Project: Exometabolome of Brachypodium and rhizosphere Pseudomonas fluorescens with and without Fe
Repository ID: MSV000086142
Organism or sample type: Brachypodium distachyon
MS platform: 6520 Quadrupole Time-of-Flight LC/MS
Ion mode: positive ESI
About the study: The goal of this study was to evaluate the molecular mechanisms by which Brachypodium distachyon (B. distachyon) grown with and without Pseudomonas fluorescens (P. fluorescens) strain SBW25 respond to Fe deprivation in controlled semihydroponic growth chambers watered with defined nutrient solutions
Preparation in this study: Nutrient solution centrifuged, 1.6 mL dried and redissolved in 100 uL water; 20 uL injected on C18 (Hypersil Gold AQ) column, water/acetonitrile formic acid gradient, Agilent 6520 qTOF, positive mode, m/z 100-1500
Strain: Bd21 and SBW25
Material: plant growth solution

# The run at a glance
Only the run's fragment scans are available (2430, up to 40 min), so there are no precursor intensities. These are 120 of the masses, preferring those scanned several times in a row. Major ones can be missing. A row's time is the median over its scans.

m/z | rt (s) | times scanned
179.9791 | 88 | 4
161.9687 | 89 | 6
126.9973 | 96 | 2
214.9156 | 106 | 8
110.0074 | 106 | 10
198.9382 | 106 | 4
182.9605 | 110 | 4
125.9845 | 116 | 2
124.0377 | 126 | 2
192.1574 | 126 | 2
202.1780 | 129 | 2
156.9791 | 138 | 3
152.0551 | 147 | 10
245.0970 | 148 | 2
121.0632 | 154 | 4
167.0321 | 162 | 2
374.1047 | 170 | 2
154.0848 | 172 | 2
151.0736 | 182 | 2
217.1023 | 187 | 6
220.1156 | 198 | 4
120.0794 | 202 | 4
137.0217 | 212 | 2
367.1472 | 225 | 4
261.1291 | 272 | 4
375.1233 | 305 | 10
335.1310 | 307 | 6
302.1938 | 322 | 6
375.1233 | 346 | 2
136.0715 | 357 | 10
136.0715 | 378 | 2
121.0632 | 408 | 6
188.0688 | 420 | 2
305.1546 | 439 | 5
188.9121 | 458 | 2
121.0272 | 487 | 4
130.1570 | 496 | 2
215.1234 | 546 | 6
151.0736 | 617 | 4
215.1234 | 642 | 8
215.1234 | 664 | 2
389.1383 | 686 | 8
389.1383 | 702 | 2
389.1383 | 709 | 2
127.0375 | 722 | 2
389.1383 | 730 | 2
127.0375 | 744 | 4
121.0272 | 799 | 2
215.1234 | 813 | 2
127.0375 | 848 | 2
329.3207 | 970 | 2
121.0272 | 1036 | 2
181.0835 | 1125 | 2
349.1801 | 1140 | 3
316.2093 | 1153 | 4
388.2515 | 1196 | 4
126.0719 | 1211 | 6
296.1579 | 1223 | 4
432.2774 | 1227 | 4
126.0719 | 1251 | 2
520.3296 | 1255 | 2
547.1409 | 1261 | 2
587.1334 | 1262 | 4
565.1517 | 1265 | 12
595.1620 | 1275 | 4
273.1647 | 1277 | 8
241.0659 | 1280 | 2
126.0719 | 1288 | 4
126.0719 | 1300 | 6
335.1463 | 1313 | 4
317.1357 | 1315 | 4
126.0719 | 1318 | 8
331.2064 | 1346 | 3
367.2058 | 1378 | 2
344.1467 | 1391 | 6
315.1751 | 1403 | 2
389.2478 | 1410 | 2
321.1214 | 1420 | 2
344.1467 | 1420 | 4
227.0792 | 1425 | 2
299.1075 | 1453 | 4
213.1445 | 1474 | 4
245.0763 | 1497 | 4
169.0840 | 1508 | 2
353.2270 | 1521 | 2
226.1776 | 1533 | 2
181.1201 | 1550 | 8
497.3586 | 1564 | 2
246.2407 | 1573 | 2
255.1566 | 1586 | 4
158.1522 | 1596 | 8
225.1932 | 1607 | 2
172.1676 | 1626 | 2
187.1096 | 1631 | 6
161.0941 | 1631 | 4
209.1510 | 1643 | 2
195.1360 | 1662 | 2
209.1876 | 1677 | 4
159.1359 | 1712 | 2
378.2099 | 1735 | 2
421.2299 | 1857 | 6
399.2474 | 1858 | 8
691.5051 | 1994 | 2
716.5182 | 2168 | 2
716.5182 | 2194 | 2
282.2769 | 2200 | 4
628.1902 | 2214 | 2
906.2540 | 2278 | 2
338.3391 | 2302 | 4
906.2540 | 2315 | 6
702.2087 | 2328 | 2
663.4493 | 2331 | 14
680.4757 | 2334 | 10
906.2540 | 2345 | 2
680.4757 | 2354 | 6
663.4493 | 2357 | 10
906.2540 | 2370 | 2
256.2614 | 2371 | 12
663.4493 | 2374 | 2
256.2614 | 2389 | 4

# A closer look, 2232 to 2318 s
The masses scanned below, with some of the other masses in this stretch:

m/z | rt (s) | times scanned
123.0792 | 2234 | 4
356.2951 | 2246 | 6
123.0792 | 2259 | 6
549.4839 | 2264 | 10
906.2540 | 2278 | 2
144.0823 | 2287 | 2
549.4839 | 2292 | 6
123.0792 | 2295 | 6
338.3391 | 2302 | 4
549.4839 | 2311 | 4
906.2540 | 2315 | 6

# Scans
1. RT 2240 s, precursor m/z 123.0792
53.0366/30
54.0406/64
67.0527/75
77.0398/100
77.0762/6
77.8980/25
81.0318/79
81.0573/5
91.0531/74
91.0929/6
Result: Ion C8H11O+, likely [M+H]+ of C8H10O; structure open.
Structure candidates for C8H10O [M+H]+, most likely first:
2-Methylanisole, COc1ccccc1C: 0.11
1-(2,2-dimethylcyclopropyl)prop-2-yn-1-one, C#CC(=O)C1CC1(C)C: 0.03
none of these: 0.86
Peak formulas, by exact mass:
67.0527 C5H7+ (C3H4O lost)
81.0318 C5H5O+ (C3H6 lost)
91.0531 C7H7+ (CH4O lost)

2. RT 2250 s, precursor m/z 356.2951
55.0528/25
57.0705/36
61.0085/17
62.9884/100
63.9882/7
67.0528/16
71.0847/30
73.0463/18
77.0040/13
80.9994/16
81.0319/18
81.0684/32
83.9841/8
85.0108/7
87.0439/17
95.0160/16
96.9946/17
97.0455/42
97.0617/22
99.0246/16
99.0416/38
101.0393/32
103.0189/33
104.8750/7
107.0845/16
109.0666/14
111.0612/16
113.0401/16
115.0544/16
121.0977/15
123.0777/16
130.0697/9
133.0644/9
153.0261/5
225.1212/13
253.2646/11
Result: Low-mass fragments fit 107.0845 C8H11+, 87.0439 C4H7O2+, 71.0847 C5H11+, 55.0528 C4H7+. No formula scored well. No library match.

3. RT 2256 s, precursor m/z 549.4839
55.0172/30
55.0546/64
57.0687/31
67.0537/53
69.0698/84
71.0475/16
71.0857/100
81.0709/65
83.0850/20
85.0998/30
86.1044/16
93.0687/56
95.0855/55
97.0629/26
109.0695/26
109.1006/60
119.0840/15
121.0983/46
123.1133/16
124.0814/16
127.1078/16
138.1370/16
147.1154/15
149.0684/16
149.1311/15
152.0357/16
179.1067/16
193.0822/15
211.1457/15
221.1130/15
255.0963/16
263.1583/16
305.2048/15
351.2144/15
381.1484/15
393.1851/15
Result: Ion formula probably C35H65O4+.
Peak formulas, by exact mass:
55.0172 C3H3O+
55.0546 C4H7+
57.0687 C4H9+
67.0537 C5H7+
69.0698 C5H9+
71.0475 C4H7O+
71.0857 C5H11+
83.0850 C6H11+
85.0998 C6H13+
93.0687 C7H9+
95.0855 C7H11+
97.0629 C6H9O+
109.1006 C8H13+
119.0840 C9H11+
147.1154 C11H15+
149.1311 C11H17+
211.1457 C16H19+

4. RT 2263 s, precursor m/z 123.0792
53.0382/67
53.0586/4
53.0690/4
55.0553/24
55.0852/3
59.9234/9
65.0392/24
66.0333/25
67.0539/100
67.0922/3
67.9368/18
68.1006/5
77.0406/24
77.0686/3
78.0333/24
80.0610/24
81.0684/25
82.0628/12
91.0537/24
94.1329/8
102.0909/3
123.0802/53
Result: Composition C8H11O+; not identified further. May be an in-source fragment.
Peak formulas, by exact mass:
53.0382 C4H5+ (C4H6O lost)
67.0539 C5H7+ (C3H4O lost)
81.0684 C6H9+ (C2H2O lost)
91.0537 C7H7+ (CH4O lost)
123.0802 C8H11O+ precursor

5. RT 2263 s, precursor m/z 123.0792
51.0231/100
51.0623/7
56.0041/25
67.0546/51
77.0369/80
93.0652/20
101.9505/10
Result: Composition C8H11O+; not identified further. May be an in-source fragment.
Peak formulas, by exact mass:
51.0231 C4H3+ (C4H8O lost)
67.0546 C5H7+ (C3H4O lost)
77.0369 C6H5+ (C2H6O lost)

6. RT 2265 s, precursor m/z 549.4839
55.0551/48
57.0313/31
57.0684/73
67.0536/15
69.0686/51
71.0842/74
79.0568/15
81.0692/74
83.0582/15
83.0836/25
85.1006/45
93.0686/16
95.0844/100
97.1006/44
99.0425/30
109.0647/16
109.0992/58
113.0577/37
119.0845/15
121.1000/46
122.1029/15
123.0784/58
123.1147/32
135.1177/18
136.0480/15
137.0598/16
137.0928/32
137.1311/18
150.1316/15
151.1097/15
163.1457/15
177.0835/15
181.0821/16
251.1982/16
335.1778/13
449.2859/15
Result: Ion formula probably C35H65O4+. Class: Glycerolipids.
Peak formulas, by exact mass:
57.0684 C4H9+
67.0536 C5H7+
69.0686 C5H9+
71.0842 C5H11+
81.0692 C6H9+
85.1006 C6H13+
93.0686 C7H9+
95.0844 C7H11+
97.1006 C7H13+
99.0425 C5H7O2+
109.0647 C7H9O+
109.0992 C8H13+
113.0577 C6H9O2+
119.0845 C9H11+
121.1000 C9H13+
123.0784 C8H11O+
137.1311 C10H17+
151.1097 C10H15O+
163.1457 C12H19+
251.1982 C16H27O2+

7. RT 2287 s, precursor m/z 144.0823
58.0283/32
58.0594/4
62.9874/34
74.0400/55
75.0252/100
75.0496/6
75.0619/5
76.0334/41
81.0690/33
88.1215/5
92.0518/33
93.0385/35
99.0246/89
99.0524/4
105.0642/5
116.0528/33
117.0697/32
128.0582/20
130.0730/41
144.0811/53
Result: Precursor loses C2H7N to 99.0246. Low-mass fragments fit 117.0697 C9H9+, 81.0690 C6H9+. No formula scored well. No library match.

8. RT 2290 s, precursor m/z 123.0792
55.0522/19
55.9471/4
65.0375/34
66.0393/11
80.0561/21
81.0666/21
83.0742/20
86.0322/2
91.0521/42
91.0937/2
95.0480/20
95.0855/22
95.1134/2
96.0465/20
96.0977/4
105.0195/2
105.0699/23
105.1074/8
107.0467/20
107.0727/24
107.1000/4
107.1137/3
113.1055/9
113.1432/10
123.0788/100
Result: Composition C8H11O+; not identified further. Some main peaks are unassigned, so the spectrum may be mixed.

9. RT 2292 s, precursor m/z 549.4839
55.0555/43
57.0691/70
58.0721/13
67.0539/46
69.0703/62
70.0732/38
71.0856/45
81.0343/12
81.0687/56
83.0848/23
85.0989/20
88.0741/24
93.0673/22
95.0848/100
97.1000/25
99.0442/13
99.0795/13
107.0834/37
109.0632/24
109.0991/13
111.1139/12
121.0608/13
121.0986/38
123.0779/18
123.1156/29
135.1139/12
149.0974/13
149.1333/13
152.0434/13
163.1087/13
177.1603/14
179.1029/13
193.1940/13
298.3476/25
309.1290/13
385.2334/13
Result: Ion C35H65O4+, likely [M+H-H2O]+ of C35H66O5; structure open. Class: Glycerolipids.
Peak formulas, by exact mass:
57.0691 C4H9+
67.0539 C5H7+
69.0703 C5H9+
71.0856 C5H11+
81.0687 C6H9+
83.0848 C6H11+
95.0848 C7H11+
97.1000 C7H13+
99.0442 C5H7O2+
99.0795 C6H11O+
109.0632 C7H9O+
123.1156 C9H15+
193.1940 C14H25+

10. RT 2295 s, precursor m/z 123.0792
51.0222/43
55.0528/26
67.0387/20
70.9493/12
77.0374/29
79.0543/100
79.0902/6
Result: Ion C8H11O+, likely [M+H]+ of C8H10O; structure open.
Peak formulas, by exact mass:
51.0222 C4H3+ (C4H8O lost)
55.0528 C4H7+ (C4H4O lost)
77.0374 C6H5+ (C2H6O lost)
79.0543 C6H7+ (C2H4O lost)

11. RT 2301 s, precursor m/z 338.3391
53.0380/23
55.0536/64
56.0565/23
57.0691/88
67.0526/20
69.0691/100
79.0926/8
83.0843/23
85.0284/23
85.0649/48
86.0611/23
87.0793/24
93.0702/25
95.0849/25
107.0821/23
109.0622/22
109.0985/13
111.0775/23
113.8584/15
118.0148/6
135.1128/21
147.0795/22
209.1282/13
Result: Composition C22H44NO+; not identified further.
Peak formulas, by exact mass:
53.0380 C4H5+
55.0536 C4H7+
57.0691 C4H9+
67.0526 C5H7+
69.0691 C5H9+
83.0843 C6H11+
85.0649 C5H9O+
87.0793 C5H11O+
95.0849 C7H11+

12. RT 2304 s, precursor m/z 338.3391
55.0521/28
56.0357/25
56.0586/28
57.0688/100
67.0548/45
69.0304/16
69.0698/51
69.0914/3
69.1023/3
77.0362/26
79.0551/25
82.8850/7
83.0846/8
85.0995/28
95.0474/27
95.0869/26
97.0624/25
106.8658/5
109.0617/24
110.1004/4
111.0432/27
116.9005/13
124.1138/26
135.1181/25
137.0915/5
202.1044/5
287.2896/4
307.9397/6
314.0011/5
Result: Composition C22H44NO+; not identified further. This scan alone may not settle the call.

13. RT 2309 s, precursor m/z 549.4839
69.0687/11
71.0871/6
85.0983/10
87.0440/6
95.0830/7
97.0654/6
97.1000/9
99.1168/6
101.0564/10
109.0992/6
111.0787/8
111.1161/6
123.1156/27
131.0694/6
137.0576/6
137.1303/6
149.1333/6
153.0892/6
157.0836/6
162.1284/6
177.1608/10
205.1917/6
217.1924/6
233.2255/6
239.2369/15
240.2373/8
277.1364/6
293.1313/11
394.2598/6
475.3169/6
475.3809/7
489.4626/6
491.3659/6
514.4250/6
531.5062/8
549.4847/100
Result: Ion formula probably C35H65O4+.

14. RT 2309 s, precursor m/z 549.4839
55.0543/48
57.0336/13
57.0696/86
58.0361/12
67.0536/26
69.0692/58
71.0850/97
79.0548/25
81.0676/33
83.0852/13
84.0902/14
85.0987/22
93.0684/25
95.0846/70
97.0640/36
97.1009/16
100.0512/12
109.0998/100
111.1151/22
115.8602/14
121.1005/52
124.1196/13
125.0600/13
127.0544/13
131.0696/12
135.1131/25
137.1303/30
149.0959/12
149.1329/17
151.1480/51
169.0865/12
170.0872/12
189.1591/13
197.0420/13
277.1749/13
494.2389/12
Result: Ion formula probably C35H65O4+.
Peak formulas, by exact mass:
55.0543 C4H7+
57.0336 C3H5O+
57.0696 C4H9+
67.0536 C5H7+
69.0692 C5H9+
71.0850 C5H11+
83.0852 C6H11+
93.0684 C7H9+
95.0846 C7H11+
97.0640 C6H9O+
97.1009 C7H13+
109.0998 C8H13+
111.1151 C8H15+
121.1005 C9H13+
131.0696 C6H11O3+
137.1303 C10H17+
149.0959 C10H13O+

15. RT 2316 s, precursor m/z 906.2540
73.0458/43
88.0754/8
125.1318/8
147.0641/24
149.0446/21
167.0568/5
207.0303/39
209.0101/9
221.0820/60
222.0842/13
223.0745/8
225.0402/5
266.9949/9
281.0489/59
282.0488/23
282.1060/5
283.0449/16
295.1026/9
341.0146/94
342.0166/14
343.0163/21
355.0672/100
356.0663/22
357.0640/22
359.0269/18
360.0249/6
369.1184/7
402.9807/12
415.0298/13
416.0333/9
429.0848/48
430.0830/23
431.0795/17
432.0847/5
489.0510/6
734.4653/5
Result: Low-mass fragments fit 125.1318 C9H17+, 88.0754 C4H10NO+. No formula scored well. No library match.

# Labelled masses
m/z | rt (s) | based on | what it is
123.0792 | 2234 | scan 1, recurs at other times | probably C8H10O [M+H]+ (perhaps background, or a peak's tail)
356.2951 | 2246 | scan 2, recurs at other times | unassigned (perhaps background, or a peak's tail)
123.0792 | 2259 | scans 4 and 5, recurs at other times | C8H11O+ (perhaps background, or a peak's tail)
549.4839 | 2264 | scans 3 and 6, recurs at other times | tentatively C35H65O4+ (perhaps background, or a peak's tail)
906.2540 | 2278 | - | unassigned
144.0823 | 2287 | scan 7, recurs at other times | unassigned (perhaps background, or a peak's tail)
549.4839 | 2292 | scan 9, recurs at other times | probably C35H66O5 [M+H-H2O]+ (perhaps background, or a peak's tail)
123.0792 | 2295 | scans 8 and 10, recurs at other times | probably C8H10O [M+H]+ (perhaps background, or a peak's tail)
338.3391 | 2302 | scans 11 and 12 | C22H44NO+
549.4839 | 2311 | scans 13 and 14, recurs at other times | tentatively C35H65O4+ (perhaps background, or a peak's tail)
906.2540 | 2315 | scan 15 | unassigned